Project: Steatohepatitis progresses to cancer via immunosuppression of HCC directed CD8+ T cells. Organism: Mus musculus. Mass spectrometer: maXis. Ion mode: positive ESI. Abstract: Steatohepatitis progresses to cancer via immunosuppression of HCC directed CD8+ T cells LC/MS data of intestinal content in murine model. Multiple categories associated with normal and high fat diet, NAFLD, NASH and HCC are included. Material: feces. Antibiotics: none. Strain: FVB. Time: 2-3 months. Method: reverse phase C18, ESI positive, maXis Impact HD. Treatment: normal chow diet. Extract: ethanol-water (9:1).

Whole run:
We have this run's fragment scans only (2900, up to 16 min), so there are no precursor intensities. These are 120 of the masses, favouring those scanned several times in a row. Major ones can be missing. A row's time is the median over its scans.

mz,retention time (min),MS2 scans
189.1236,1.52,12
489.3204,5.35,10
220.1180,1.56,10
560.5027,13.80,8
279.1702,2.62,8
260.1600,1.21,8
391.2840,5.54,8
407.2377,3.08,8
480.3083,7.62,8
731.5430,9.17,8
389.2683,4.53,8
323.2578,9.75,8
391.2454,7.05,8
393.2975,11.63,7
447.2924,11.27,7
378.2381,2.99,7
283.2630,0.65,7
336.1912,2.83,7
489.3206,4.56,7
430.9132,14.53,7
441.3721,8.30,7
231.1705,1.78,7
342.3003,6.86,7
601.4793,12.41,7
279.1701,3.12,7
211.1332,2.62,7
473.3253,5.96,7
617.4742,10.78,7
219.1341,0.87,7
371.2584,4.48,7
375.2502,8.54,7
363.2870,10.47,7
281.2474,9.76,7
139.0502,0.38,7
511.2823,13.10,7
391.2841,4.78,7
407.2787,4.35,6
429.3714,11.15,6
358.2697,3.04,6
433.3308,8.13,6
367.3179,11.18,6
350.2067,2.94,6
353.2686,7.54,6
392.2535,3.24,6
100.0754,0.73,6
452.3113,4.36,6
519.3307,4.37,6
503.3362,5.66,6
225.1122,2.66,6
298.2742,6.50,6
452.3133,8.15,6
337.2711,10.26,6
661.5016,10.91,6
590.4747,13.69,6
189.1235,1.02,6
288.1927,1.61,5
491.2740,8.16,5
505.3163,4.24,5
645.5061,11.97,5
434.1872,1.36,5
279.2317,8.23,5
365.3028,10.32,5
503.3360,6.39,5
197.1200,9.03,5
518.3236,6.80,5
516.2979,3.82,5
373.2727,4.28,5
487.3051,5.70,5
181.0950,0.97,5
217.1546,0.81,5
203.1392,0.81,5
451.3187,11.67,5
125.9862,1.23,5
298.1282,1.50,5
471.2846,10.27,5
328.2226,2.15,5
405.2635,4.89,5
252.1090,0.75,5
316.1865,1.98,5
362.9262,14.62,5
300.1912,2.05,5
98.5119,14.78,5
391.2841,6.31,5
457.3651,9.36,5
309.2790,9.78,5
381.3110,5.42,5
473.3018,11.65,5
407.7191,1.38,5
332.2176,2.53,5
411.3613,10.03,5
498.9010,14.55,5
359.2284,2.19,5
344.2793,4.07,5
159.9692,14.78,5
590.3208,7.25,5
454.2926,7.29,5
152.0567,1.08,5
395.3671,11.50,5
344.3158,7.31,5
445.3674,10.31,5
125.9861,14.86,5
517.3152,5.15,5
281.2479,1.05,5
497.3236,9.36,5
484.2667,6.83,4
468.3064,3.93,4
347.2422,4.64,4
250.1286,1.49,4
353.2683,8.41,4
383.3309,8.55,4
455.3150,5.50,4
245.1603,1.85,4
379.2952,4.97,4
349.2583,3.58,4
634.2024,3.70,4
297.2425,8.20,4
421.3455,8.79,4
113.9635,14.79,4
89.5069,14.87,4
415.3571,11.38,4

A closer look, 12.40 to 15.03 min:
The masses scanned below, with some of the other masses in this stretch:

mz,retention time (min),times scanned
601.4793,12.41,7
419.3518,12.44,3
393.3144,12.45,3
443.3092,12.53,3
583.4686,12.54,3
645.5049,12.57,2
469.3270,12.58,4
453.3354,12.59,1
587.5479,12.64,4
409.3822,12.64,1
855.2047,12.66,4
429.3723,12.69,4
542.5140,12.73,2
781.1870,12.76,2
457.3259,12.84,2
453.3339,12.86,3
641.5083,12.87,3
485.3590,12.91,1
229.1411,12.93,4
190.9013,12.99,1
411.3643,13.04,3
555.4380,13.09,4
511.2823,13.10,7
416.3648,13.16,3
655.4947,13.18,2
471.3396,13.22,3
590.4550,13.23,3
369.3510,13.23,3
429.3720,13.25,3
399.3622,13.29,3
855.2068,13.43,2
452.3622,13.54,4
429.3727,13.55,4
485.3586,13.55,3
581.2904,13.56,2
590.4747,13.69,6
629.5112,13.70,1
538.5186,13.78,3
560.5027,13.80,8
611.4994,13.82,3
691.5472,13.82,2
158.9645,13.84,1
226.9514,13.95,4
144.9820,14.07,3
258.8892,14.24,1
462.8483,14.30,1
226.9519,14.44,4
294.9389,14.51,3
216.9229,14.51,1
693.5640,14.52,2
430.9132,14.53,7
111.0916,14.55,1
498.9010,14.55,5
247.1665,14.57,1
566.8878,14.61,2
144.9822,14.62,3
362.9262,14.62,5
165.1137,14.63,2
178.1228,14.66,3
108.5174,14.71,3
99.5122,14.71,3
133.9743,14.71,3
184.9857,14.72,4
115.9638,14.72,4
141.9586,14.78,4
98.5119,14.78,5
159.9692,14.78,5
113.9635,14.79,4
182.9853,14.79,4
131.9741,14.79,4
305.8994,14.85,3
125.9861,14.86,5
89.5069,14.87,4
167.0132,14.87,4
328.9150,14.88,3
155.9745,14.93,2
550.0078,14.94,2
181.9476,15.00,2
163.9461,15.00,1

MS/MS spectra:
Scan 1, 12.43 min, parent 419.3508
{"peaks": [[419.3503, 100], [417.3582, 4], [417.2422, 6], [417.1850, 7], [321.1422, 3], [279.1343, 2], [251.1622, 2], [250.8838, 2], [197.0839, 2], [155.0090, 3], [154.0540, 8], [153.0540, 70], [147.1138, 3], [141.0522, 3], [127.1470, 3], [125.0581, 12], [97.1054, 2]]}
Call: Best ion formula, uncertain: C27H47O3+. This scan alone may not settle the call.
Peaks:
m/z 419.3503 C27H47O3+ (precursor)
m/z 153.0540 C8H9O3+

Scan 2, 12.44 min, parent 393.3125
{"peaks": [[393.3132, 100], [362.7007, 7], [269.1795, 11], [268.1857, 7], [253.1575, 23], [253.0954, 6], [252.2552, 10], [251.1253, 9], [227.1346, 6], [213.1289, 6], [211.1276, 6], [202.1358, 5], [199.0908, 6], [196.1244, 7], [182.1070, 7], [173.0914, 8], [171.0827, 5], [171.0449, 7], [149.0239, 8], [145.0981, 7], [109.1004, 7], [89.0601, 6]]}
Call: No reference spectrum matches. Formula: undetermined. Small ions: 173.0914 C7H13N2O3+, 109.1004 C8H13+, 89.0601 C4H9O2+. Possible markers: 89.0601 (polyethylene glycol unit).

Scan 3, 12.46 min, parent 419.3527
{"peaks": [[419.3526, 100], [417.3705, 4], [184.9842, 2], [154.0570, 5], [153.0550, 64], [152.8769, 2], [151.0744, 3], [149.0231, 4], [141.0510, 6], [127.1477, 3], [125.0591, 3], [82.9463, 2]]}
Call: Best ion formula, uncertain: C27H47O3+. This scan alone may not settle the call.
Peaks:
m/z 419.3526 C27H47O3+ (precursor)
m/z 153.0550 C8H9O3+
m/z 151.0744 C9H11O2+
m/z 127.1477 C9H19+
m/z 125.0591 C7H9O2+

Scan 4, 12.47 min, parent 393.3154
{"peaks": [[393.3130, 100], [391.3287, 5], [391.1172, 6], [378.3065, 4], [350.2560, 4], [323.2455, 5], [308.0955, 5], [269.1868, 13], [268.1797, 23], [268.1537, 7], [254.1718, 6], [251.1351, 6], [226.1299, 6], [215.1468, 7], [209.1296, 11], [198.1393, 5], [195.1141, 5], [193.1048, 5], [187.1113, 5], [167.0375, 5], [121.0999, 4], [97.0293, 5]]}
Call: Best ion formula, uncertain: C28H41O+. This scan alone may not settle the call.

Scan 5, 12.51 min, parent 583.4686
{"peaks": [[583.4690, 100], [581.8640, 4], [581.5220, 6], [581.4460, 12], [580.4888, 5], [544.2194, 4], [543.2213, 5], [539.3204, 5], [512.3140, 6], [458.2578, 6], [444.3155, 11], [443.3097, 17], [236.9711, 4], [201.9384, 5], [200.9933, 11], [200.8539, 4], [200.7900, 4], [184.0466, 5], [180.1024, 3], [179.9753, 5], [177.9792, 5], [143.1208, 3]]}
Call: Best ion formula, uncertain: C36H64NaO4+. This ion alone may not settle the call.

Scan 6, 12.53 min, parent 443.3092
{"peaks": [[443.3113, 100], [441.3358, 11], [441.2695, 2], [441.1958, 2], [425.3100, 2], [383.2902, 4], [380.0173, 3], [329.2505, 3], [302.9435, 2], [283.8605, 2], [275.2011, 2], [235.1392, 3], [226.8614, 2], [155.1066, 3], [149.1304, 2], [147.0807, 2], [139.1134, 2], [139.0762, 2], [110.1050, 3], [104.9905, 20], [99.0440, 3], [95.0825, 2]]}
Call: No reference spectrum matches. Formula: undetermined. Small ions: 155.1066 C9H15O2+, 99.0440 C5H7O2+.

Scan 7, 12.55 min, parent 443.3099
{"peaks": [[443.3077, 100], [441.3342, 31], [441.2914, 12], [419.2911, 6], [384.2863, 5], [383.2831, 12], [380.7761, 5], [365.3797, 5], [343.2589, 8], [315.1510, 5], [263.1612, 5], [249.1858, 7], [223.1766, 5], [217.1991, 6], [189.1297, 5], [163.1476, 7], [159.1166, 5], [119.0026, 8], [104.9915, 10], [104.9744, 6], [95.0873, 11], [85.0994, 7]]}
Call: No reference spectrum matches. Formula: undetermined. Small ions: 163.1476 C12H19+, 159.1166 C12H15+.

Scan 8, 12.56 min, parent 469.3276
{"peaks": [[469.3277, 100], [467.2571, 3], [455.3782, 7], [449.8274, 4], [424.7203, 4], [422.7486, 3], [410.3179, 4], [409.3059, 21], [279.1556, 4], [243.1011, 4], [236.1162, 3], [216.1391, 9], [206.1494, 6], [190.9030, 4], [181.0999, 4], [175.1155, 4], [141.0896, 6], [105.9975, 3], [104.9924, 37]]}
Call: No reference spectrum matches. Candidate ion formulas, none certain: C25H45N2O6+, score 0.14. Mass differences fit C2H4O2 to 409.3059.

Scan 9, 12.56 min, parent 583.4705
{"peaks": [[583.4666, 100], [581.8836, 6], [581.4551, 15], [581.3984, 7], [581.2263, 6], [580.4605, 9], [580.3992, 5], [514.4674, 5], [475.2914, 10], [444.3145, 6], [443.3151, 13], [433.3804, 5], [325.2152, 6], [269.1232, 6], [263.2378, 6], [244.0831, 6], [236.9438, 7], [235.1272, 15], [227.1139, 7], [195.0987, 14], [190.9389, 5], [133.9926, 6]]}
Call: Best ion formula, uncertain: C36H64NaO4+. This ion alone may not settle the call.

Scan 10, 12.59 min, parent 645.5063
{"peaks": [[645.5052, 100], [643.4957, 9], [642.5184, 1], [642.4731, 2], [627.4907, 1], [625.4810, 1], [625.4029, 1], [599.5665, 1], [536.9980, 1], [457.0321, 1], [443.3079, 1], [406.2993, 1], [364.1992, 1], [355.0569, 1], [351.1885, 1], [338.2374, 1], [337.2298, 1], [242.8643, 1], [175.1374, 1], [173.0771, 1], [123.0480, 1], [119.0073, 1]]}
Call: Best ion formula, uncertain: C40H69O6+. This scan alone may not settle the call.

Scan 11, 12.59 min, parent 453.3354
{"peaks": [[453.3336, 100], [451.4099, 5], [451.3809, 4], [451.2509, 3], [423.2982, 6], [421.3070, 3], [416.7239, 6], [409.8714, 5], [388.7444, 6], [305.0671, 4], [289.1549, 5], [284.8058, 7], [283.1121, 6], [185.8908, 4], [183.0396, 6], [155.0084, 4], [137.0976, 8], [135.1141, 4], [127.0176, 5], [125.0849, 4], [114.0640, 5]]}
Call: Best ion formula, uncertain: C30H45O3+. This scan alone may not settle the call.

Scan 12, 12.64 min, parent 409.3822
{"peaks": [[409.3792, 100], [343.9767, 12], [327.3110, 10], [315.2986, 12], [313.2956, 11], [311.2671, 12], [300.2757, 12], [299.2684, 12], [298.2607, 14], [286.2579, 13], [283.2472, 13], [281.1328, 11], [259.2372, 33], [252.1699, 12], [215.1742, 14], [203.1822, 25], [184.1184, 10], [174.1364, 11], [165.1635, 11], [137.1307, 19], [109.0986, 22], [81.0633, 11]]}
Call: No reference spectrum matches. Formula: undetermined. Small ions: 165.1635 C12H21+.

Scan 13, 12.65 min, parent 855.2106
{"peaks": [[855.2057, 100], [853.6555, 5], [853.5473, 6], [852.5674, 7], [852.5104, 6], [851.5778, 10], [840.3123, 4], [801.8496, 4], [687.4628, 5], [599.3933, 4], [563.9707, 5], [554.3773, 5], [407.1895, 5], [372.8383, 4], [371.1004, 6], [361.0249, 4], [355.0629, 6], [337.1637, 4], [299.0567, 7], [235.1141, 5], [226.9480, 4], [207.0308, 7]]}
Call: Best ion formula, uncertain: C42H40NaO18+.

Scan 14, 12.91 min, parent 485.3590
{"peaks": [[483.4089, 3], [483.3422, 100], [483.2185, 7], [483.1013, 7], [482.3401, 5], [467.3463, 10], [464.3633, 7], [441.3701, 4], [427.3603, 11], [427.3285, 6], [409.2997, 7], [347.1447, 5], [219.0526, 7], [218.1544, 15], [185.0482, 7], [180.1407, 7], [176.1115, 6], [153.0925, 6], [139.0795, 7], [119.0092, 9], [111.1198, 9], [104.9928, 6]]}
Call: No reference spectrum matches. Candidate ion formulas, none certain: C26H49N2O6+, score 0.64. Top candidate: [M+H]+ of C26H48N2O6. Under C26H49N2O6+: fragments: 467.3463 C26H47N2O5+, 441.3701 C25H49N2O4+, 218.1544 C14H20NO+, 119.0092 C2H3N2O4+.

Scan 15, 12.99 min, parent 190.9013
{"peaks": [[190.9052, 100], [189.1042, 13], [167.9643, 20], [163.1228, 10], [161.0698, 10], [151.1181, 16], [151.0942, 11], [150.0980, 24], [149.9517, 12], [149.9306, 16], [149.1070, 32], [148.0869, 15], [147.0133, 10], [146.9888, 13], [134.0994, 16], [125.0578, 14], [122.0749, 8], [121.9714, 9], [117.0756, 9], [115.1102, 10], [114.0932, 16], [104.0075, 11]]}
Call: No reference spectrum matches. Formula: undetermined.

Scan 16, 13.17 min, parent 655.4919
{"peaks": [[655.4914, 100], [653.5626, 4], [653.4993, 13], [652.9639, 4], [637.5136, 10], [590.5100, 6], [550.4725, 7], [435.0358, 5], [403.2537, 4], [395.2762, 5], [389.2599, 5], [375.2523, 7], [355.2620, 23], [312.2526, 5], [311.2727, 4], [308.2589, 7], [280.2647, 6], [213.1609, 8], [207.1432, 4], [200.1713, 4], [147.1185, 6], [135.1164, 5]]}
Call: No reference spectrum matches. Formula: undetermined. Small ions: 135.1164 C10H15+.

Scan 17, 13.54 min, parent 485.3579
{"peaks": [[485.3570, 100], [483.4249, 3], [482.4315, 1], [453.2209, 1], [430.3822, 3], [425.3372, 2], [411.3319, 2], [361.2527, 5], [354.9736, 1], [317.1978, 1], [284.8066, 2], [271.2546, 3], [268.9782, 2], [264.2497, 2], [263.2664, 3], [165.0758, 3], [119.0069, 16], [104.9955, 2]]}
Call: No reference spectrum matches. Formula: undetermined. Mass differences fit C2H4O2 to 425.3372. Small ions: 165.0758 C6H13O5+.

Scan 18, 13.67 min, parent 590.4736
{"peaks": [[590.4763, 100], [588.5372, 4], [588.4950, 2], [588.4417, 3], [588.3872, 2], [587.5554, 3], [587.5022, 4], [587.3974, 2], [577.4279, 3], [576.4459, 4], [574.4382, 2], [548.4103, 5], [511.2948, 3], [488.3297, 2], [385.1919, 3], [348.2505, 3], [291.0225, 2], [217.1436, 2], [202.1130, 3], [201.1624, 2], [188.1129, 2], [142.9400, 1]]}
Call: Best ion formula, uncertain: C34H65NNaO5+. This scan alone may not settle the call.

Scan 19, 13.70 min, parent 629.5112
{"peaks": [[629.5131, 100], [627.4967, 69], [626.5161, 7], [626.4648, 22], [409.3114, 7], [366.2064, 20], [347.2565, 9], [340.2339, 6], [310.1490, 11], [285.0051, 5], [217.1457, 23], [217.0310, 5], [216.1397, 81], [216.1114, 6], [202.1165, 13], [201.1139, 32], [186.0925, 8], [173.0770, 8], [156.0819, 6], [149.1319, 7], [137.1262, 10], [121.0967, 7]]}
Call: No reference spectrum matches. Formula: undetermined. Small ions: 149.1319 C11H17+, 121.0967 C4H13N2O2+.

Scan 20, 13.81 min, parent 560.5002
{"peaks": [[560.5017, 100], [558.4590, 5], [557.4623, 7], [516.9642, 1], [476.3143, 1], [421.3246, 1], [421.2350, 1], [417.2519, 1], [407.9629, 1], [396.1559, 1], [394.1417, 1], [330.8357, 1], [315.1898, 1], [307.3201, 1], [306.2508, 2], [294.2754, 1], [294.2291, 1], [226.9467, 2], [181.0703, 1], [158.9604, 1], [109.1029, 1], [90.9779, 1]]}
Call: Ion formula C34H67NNaO3+; adduct and structure open. This ion alone may not settle the call.

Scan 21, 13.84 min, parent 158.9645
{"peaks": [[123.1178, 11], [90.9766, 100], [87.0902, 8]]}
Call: Reads as salt cluster ion. This scan alone may not settle the call.

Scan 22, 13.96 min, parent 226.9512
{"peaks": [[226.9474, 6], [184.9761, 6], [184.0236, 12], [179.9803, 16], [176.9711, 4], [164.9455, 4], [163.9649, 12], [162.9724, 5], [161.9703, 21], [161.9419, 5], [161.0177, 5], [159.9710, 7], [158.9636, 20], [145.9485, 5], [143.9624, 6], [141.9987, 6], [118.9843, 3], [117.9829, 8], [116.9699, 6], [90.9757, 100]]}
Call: Reads as salt cluster ion.

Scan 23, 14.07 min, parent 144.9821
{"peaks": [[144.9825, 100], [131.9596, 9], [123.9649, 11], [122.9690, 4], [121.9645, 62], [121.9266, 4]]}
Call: Reads as inorganic or metal-containing ion.

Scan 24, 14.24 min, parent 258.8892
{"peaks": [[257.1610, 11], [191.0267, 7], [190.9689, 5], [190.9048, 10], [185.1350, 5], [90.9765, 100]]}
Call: Probably not a sample metabolite as such: salt cluster ion, CH5O4Cl2Na3K+. This scan alone may not settle the call.

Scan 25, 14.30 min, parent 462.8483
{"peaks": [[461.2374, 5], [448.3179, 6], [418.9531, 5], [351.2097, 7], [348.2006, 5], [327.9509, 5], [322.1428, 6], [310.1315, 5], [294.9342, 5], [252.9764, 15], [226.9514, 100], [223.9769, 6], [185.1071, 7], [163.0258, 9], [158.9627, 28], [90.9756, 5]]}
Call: Reads as inorganic or metal-containing ion.

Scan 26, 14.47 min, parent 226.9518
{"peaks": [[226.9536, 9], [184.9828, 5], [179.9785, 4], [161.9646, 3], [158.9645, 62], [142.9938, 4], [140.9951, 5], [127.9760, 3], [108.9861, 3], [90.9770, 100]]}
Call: Reads as salt cluster ion.

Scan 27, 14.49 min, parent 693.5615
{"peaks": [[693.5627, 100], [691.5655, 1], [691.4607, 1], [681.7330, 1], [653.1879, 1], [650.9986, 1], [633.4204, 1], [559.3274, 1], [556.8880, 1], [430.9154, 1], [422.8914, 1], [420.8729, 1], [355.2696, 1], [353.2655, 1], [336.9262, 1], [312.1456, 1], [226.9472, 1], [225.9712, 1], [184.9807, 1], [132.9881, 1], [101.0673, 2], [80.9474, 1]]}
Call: Reads as inorganic or metal-containing ion.

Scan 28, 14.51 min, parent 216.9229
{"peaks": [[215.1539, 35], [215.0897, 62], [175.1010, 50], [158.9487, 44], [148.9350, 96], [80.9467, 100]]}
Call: Best ion formula, uncertain: C5H4Cl3O3+. This scan alone may not settle the call.

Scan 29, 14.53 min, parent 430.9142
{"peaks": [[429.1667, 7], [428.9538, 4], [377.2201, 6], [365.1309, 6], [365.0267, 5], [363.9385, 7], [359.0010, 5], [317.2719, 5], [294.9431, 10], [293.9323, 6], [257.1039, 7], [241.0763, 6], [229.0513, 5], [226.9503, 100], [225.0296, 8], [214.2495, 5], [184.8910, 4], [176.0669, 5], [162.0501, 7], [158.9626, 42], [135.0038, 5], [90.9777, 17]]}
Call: Reads as salt cluster ion.

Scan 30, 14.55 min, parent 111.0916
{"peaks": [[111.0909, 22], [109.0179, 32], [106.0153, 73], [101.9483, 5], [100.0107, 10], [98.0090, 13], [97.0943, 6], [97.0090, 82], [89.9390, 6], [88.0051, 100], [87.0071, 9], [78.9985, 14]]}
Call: Best ion formula, uncertain: C6H11N2+. This scan alone may not settle the call. Some main peaks are unassigned, so the spectrum may be mixed.

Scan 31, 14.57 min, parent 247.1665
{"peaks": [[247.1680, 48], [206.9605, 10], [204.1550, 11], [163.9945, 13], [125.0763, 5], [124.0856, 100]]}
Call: Best ion formula, uncertain: C14H24NaO2+.

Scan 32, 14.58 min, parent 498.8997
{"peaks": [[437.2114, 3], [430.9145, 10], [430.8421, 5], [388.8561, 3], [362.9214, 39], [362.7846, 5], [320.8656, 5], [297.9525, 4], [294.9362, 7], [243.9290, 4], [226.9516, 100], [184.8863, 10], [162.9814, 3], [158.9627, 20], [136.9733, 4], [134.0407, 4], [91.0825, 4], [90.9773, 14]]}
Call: Reads as salt cluster ion.

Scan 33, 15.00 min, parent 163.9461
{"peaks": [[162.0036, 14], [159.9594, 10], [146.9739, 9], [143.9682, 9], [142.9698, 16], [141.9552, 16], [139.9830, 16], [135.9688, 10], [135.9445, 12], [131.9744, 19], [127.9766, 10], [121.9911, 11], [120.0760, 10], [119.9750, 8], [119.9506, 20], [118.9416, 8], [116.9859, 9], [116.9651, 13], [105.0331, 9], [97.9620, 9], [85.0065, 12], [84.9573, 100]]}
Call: Reads as inorganic or metal-containing ion.

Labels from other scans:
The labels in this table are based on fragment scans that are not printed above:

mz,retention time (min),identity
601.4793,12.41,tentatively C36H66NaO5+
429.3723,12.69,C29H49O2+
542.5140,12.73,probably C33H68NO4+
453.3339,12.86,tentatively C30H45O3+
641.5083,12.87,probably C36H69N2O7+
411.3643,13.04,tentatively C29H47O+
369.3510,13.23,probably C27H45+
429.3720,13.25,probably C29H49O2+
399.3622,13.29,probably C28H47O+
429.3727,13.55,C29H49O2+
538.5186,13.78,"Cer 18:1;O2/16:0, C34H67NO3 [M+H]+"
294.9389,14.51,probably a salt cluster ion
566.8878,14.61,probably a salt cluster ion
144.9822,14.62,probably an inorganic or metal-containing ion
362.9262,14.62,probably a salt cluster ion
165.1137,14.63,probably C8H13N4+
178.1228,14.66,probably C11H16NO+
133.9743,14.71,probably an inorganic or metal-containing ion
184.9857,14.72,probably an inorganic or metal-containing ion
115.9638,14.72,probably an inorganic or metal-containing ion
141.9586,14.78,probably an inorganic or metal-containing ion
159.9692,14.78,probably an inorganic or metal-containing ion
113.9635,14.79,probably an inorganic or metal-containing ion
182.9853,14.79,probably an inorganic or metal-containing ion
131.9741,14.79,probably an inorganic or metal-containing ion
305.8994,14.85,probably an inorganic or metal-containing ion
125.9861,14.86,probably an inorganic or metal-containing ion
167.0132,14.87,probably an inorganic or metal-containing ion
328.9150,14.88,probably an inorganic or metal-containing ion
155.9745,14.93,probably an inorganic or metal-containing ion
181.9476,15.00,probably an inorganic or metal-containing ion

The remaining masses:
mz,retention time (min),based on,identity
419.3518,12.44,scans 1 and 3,tentatively C27H47O3+
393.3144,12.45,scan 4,tentatively C28H41O+
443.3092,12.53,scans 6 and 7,unassigned
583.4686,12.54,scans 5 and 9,tentatively C36H64NaO4+
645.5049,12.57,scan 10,tentatively C40H69O6+
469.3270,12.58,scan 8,unassigned
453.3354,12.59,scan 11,tentatively C30H45O3+
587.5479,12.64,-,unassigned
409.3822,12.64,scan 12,unassigned
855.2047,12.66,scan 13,tentatively C42H40NaO18+
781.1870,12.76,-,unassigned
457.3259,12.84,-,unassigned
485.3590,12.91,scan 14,unassigned
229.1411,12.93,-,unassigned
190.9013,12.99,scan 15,unassigned
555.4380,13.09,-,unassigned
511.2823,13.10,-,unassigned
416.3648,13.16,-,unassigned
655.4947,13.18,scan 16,unassigned
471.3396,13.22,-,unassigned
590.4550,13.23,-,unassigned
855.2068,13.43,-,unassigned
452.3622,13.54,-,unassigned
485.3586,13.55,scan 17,unassigned
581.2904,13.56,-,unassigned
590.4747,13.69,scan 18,tentatively C34H65NNaO5+
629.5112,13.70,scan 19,unassigned
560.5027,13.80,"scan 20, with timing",probably [M+Na]+ of the molecule that gives 538.5186 (Cer 18:1;O2/16:0)
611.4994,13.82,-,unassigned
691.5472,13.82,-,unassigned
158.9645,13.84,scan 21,probably a salt cluster ion
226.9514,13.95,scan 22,probably a salt cluster ion
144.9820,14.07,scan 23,probably an inorganic or metal-containing ion
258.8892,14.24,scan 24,probably a salt cluster ion
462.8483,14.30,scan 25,probably an inorganic or metal-containing ion
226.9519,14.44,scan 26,probably a salt cluster ion
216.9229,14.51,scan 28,tentatively C5H4Cl3O3+
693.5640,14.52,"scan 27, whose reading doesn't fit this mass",unassigned
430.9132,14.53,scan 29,probably a salt cluster ion
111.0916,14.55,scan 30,tentatively C6H11N2+ (the spectrum may be mixed)
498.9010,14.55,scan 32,probably a salt cluster ion
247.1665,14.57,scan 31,tentatively C14H24NaO2+
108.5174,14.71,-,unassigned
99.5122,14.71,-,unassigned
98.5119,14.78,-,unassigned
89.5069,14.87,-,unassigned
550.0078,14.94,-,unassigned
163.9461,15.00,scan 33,probably an inorganic or metal-containing ion

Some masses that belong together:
- At 13.78 min, 2 masses probably come from one molecule, Cer 18:1;O2/16:0 (C34H67NO3): 538.5186 [M+H]+ and 560.5027 [M+Na]+.